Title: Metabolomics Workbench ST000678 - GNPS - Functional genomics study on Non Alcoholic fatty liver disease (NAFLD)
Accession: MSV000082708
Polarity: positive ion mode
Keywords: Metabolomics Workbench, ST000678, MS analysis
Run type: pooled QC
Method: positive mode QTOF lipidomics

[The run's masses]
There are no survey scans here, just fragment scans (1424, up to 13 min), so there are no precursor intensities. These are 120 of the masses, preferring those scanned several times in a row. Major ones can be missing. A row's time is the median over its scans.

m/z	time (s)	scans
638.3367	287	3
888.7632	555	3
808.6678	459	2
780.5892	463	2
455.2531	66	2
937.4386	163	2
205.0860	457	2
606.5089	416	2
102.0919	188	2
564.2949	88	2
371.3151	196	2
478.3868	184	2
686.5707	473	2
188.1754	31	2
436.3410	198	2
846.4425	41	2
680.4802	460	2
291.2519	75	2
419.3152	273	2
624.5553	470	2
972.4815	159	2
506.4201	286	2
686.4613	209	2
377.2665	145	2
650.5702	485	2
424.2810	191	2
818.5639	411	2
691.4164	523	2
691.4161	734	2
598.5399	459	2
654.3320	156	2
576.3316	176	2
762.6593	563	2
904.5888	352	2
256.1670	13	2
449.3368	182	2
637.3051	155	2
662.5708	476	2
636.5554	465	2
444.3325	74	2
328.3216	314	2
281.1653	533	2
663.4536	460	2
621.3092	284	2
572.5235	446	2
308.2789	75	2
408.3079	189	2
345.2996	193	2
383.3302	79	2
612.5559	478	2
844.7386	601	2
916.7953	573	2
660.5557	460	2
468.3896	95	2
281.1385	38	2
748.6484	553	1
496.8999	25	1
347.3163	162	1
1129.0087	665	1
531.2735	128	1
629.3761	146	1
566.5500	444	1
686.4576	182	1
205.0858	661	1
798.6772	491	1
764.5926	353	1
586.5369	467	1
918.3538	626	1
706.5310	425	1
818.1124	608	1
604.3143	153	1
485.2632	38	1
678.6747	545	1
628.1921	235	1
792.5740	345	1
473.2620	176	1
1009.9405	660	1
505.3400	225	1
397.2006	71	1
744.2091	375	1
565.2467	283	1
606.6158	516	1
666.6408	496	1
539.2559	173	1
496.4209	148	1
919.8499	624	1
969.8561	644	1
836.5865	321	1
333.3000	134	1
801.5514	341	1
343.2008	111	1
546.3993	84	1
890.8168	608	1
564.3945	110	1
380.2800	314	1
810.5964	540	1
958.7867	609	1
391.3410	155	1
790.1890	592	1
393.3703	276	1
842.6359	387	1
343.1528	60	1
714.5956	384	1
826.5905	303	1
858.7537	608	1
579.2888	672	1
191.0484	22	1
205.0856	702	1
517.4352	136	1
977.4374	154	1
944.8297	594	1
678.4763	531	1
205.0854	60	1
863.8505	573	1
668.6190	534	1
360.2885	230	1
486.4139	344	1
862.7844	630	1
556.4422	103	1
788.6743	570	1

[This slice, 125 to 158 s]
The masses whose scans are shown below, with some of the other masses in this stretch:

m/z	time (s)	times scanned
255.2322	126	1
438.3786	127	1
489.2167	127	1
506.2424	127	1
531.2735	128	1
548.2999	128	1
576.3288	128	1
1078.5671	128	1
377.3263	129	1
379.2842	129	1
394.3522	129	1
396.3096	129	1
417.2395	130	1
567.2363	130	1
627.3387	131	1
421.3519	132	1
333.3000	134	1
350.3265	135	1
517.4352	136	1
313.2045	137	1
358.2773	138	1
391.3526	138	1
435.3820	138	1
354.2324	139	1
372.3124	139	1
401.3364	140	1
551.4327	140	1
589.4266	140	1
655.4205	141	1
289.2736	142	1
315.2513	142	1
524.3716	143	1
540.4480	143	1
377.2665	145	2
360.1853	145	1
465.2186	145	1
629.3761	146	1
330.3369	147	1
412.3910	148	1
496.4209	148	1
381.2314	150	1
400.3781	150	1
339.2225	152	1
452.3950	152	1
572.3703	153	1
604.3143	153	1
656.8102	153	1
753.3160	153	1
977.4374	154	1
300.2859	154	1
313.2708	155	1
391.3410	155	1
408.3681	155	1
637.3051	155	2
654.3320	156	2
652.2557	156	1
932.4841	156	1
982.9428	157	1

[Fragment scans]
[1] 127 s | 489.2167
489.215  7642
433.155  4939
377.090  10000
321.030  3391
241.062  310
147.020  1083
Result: Best ion formula, uncertain: C23H39O7P2+. Another ion of the same compound would help confirm this. Confidence 0.80.
Assigned peaks: 489.215 = precursor | 433.155 = C19H31O7P2+ loss of C4H8 | 377.090 = C15H23O7P2+ | 321.030 = C11H15O7P2+ | 147.020 = C5H8O3P+

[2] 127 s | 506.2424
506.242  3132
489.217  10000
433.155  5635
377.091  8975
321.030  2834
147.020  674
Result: C23H42NO7P2+; most likely C23H38O7P2 as [M+NH4]+. No structure assigned. Confidence 0.81.
Assigned peaks: 506.242 = precursor | 489.217 = C23H39O7P2+ loss of NH3 | 433.155 = C19H31O7P2+ loss of C4H11N | 377.091 = C15H23O7P2+ | 147.020 = C5H8O3P+
Possible structures for C23H38O7P2 [M+NH4]+ (probability): CC(C)(C)c1cc(C(C)(C)C)c(OP2OCC3(CO2)COP(=O)(O)OC3)c(C(C)(C)C)c1 (in silico) 18% | none of these 82%

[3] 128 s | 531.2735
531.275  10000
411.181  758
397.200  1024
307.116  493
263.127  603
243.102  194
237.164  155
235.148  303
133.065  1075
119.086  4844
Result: Best ion formula, uncertain: C33H39O6+. Another ion of the same compound would help confirm this. Confidence 0.88.
Assigned peaks: 531.275 = precursor | 411.181 = C24H27O6+ | 397.200 = C24H29O5+ | 307.116 = C16H19O6+ | 263.127 = C15H19O4+ | 243.102 = C15H15O3+ | 235.148 = C18H19+ | 133.065 = C9H9O+ | 119.086 = C9H11+

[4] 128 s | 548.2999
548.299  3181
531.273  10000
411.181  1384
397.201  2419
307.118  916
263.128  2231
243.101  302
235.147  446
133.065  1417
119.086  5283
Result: C33H42NO6+; most likely C33H38O6 as [M+NH4]+. No structure assigned. Confidence 0.90.
Assigned peaks: 548.299 = precursor | 531.273 = C33H39O6+ loss of NH3 | 411.181 = C24H27O6+ | 397.201 = C24H29O5+ | 307.118 = C16H19O6+ | 263.128 = C15H19O4+ | 235.147 = C18H19+ | 133.065 = C9H9O+ | 119.086 = C9H11+

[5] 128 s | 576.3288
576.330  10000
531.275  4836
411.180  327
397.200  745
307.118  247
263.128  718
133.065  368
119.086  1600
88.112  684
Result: Small ions: 119.086 C9H11+, 88.112 C5H14N+. Formula: undetermined. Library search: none.

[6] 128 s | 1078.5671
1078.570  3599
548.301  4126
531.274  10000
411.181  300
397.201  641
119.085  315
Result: Appears at about the same time as scan 4, and the two masses fit one molecule, C33H38O6, as [M+NH4]+ there and [2M+NH4]+ here. So this ion is probably C66H80NO12+.

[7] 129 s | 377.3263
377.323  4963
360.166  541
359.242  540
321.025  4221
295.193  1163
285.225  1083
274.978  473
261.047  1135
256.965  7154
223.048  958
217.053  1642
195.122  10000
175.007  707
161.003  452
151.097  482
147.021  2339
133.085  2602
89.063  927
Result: C21H45O5+; most likely C21H44O5 as [M+H]+. No structure assigned.

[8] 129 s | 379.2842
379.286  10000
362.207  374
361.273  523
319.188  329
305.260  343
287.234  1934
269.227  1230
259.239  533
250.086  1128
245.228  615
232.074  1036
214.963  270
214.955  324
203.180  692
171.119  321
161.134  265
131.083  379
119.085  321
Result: Ion formula C23H39O4+; adduct and structure open. This scan alone may not settle the call.

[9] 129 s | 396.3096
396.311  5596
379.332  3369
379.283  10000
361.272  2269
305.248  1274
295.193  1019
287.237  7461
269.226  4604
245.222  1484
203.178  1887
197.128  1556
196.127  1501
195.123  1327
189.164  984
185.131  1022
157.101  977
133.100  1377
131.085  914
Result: A weak lead: MG 20:4, C23H38O4, [M+NH4]+. Confidence 0.64.
Assigned peaks: 396.311 = precursor | 379.283 = C23H39O4+ loss of NH3 | 361.272 = C23H37O3+ loss of H2O + NH3 | 305.248 = C20H33O2+ loss of C3H9NO2 | 287.237 = C20H31O+ | 269.226 = C20H29+ | 189.164 = C14H21+ | 157.101 = C12H13+ | 131.085 = C10H11+

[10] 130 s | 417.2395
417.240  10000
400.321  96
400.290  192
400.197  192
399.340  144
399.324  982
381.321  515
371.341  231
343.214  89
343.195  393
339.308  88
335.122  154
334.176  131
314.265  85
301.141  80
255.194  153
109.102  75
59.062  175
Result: Comes out with scan 9, and the two masses fit one molecule, C23H38O4, as [M+NH4]+ there and [M+K]+ here. That would make the ion C23H38KO4+.

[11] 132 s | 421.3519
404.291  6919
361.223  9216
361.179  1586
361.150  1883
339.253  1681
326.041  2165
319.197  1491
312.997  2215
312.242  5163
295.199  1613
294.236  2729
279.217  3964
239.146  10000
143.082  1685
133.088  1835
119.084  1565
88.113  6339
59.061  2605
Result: Small ions: 59.061 C2H7N2+. Formula: undetermined. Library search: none.

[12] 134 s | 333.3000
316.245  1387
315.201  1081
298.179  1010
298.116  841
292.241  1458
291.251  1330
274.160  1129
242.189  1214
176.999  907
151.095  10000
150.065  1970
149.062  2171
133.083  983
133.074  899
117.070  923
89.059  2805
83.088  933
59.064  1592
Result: Ion formula C19H41O4+; adduct and structure open. Another ion of the same compound would help confirm this. Confidence 0.93.
Assigned peaks: 291.251 = C16H35O4+ loss of C3H6 | 151.095 = C6H15O4+

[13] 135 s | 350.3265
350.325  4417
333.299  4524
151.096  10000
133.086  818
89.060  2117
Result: Tentatively 2-[2-(2-tridecoxyethoxy)ethoxy]ethanol, CCCCCCCCCCCCCOCCOCCOCCO or a related isomer (C19H40O4, [M+NH4]+). Confidence 0.51. Likely class: Organooxygen compounds.
Assigned peaks: 350.325 = precursor | 333.299 = C19H41O4+ loss of NH3 | 151.096 = C6H15O4+

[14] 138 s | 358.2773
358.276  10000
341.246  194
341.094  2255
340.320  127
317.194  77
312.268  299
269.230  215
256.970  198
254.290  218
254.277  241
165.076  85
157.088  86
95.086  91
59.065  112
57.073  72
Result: Best ion formula, uncertain: C20H40NO2S+.

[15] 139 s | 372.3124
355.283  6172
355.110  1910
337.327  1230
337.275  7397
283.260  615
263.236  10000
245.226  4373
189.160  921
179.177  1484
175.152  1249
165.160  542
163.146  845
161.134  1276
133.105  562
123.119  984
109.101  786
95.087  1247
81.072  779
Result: Neutral losses: H2O + NH3 to 337.275. Tentative formulas, best first: C21H42NO4+, score 0.56. If C21H42NO4+: fragments: 355.283 C21H39O4+, 337.275 C21H37O3+, 263.236 C18H31O+, 245.226 C18H29+, 109.101 C8H13+. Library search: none.

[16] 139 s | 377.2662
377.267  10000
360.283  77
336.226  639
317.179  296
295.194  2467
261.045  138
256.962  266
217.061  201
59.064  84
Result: Ion formula C21H38NaO4+; adduct and structure open. Another ion of the same compound would help confirm this.

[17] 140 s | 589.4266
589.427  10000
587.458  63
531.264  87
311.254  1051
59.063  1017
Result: C30H62NaO9+; most likely C30H62O9 as [M+Na]+. No structure assigned. Another ion of the same compound would help confirm this. Confidence 0.80.
Assigned peaks: 589.427 = precursor | 311.254 = C17H36NaO3+

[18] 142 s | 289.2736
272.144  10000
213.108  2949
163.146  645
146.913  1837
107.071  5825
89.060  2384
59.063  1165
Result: Ion formula C17H37O3+; adduct and structure open. This scan alone may not settle the call.

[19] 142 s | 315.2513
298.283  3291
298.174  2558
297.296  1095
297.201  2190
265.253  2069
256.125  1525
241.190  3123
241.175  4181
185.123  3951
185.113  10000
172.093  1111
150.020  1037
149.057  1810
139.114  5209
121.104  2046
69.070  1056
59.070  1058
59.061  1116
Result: Best ion formula, uncertain: C18H35O4+.

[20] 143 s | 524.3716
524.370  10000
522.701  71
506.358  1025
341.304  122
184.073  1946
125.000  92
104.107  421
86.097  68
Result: LPC 18:0, C26H54NO7P, [M+H]+; lysophosphatidylcholine by its class-specific fragments. Branching and the place of the chain on the backbone are not determined.
Assigned peaks: 524.370 = precursor | 506.358 = C26H53NO6P+ loss of H2O | 341.304 = C21H41O3+ | 184.073 = C5H15NO4P+ | 125.000 = C2H6O4P+ | 104.107 = C5H14NO+

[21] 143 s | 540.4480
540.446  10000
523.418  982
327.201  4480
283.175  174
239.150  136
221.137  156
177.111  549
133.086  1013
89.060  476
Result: C28H62NO8+; most likely C28H58O8 as [M+NH4]+. No structure assigned. Confidence 0.87.
Assigned peaks: 540.446 = precursor | 523.418 = C28H59O8+ loss of NH3 | 327.201 = C14H31O8+
Possible structures for C28H58O8 [M+NH4]+ (probability): CCCCCCCCCCCCCCOCCOCCOCCOCCOCCOCCOCCO 26% | CCCCCCCCCCCCC(C)OCCOCCOCCOCCOCCOCCOCCO (in silico) 6% | none of these 68%

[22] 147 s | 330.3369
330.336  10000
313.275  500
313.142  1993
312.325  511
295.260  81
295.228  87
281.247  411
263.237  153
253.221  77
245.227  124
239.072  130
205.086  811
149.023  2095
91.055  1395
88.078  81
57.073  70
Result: Best ion formula, uncertain: C20H44NO2+.

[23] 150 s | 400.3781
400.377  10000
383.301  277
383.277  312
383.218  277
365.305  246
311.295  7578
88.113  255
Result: Best ion formula, uncertain: C24H50NO3+. This scan alone may not settle the call. Confidence 0.73.
Assigned peaks: 400.377 = precursor | 311.295 = C20H39O2+ loss of C4H11NO

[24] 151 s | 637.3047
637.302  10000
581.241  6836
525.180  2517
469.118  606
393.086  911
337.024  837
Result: Best ion formula, uncertain: C33H51O8P2+. Another ion of the same compound would help confirm this. Confidence 0.76.
Assigned peaks: 637.302 = precursor | 581.241 = C29H43O8P2+ loss of C4H8 | 525.180 = C25H35O8P2+ | 469.118 = C21H27O8P2+ | 393.086 = C15H23O8P2+

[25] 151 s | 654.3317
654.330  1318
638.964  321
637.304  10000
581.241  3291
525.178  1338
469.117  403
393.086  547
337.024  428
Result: [M+NH4]+ of C33H50O8P2; best candidate, uncertain: CC(C)(C)c1ccc(OP2(=O)OCC3(CO2)COP(=O)(Oc2ccc(C(C)(C)C)cc2C(C)(C)C)OC3)c(C(C)(C)C)c1. Confidence 0.63.
Assigned peaks: 654.330 = precursor | 637.304 = C33H51O8P2+ loss of NH3 | 581.241 = C29H43O8P2+ loss of C4H11N | 525.178 = C25H35O8P2+ | 469.117 = C21H27O8P2+ | 393.086 = C15H23O8P2+ | 337.024 = C11H15O8P2+
Possible structures for C33H50O8P2 [M+NH4]+ (probability): CC(C)(C)c1ccc(OP2(=O)OCC3(CO2)COP(=O)(Oc2ccc(C(C)(C)C)cc2C(C)(C)C)OC3)c(C(C)(C)C)c1 63% | none of these 37%

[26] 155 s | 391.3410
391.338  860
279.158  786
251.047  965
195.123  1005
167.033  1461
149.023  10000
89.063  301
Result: Ion formula C22H47O5+; adduct and structure open. Another ion of the same compound would help confirm this.

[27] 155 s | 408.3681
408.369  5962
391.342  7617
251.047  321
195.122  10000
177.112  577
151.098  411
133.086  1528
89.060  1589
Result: Tentatively 2-[2-[2-(2-tetradecoxyethoxy)ethoxy]ethoxy]ethanol, CCCCCCCCCCCCCCOCCOCCOCCOCCO or a related isomer (C22H46O5, [M+NH4]+). Confidence 0.51. Likely class: Organooxygen compounds.
Assigned peaks: 408.369 = precursor | 391.342 = C22H47O5+ loss of NH3 | 195.122 = C8H19O5+

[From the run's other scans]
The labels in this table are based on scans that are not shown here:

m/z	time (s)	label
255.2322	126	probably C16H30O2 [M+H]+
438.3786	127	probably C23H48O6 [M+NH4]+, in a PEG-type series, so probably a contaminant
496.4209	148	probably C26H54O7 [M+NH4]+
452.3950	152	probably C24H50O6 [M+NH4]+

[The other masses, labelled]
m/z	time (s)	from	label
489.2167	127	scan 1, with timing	probably [M+H]+ of the molecule that gives 506.2424 (C23H38O7P2)
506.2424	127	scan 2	probably C23H38O7P2 [M+NH4]+
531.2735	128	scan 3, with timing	probably [M+H]+ of the molecule that gives 548.2999 (C33H38O6)
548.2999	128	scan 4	probably C33H38O6 [M+NH4]+
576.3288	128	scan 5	unknown
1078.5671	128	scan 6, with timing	probably [2M+NH4]+ of the molecule that gives 548.2999 (C33H38O6)
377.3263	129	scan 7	probably C21H44O5 [M+H]+
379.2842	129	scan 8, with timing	probably [M+H]+ of the molecule that gives 396.3096 (tentatively MG 20:4)
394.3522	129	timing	probably [M+NH4]+ of the molecule that gives 377.3263 (C21H44O5)
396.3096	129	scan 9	tentatively MG 20:4, C23H38O4 [M+NH4]+
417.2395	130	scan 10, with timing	probably [M+K]+ of the molecule that gives 396.3096 (tentatively MG 20:4)
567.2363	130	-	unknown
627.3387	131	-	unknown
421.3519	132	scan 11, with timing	probably [M+H]+ of the molecule that gives 438.3786 (C23H48O6), in a PEG-type series, so probably a contaminant
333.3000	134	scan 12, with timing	probably [M+H]+ of the molecule that gives 350.3265 (tentatively 2-[2-(2-tridecoxyethoxy)ethoxy]ethanol or an isomer), usually a lab contaminant
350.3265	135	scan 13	tentatively 2-[2-(2-tridecoxyethoxy)ethoxy]ethanol or an isomer, C19H40O4 [M+NH4]+, usually a lab contaminant
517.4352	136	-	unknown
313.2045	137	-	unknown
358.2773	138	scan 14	tentatively C20H40NO2S+
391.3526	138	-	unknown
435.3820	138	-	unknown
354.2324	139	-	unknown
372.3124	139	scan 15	unknown
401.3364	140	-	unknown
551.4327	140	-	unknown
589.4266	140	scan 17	probably C30H62O9 [M+Na]+
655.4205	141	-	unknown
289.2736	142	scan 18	probably C17H37O3+
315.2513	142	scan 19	tentatively C18H35O4+
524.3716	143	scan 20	LPC 18:0, C26H54NO7P [M+H]+
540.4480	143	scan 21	probably C28H58O8 [M+NH4]+
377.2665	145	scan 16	probably C21H38NaO4+
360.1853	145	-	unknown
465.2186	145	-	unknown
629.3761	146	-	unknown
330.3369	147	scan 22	tentatively C20H44NO2+
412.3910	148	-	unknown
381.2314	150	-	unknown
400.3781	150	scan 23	tentatively C24H50NO3+
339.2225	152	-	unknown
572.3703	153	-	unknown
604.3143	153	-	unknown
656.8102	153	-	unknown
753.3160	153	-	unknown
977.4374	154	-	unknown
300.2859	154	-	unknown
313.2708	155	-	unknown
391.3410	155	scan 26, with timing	probably [M+H]+ of the molecule that gives 408.3681 (C22H46O5), usually a lab contaminant
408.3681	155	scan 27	tentatively 2-[2-[2-(2-tetradecoxyethoxy)ethoxy]ethoxy]ethanol or an isomer, C22H46O5 [M+NH4]+, usually a lab contaminant
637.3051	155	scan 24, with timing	probably [M+H]+ of the molecule that gives 654.3320 (C33H50O8P2), usually a lab contaminant
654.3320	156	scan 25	tentatively CC(C)(C)c1ccc(OP2(=O)OCC3(CO2)COP(=O)(Oc2ccc(C(C)(C)C)cc2C(C)(C)C)OC3)c(C(C)(C)C)c1, C33H50O8P2 [M+NH4]+, usually a lab contaminant
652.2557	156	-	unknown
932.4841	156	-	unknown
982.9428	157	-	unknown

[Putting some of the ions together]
- At 127 s, 2 masses probably come from one molecule, C23H48O6, in a PEG-type series, so probably a contaminant: 438.3786 [M+NH4]+ and 421.3519 [M+H]+.
- At 127 s, 2 masses probably come from one molecule, C23H38O7P2: 506.2424 [M+NH4]+ and 489.2167 [M+H]+.
- At 128 s, 3 masses probably come from one molecule, C33H38O6: 548.2999 [M+NH4]+, 531.2735 [M+H]+ and 1078.5671 [2M+NH4]+.
- At 129 s, 2 masses probably come from one molecule, C21H44O5: 377.3263 [M+H]+ and 394.3522 [M+NH4]+.
- At 129 s, 3 masses probably come from one molecule, tentatively MG 20:4 (C23H38O4): 396.3096 [M+NH4]+, 379.2842 [M+H]+ and 417.2395 [M+K]+.
- At 135 s, 2 masses probably come from one molecule, tentatively 2-[2-(2-tridecoxyethoxy)ethoxy]ethanol or an isomer (C19H40O4), usually a lab contaminant: 350.3265 [M+NH4]+ and 333.3000 [M+H]+.
- At 155 s, 2 masses probably come from one molecule, tentatively 2-[2-[2-(2-tetradecoxyethoxy)ethoxy]ethoxy]ethanol or an isomer (C22H46O5), usually a lab contaminant: 408.3681 [M+NH4]+ and 391.3410 [M+H]+.
- At 156 s, 2 masses probably come from one molecule, tentatively CC(C)(C)c1ccc(OP2(=O)OCC3(CO2)COP(=O)(Oc2ccc(C(C)(C)C)cc2C(C)(C)C)OC3)c(C(C)(C)C)c1 (C33H50O8P2), usually a lab contaminant: 654.3320 [M+NH4]+ and 637.3051 [M+H]+.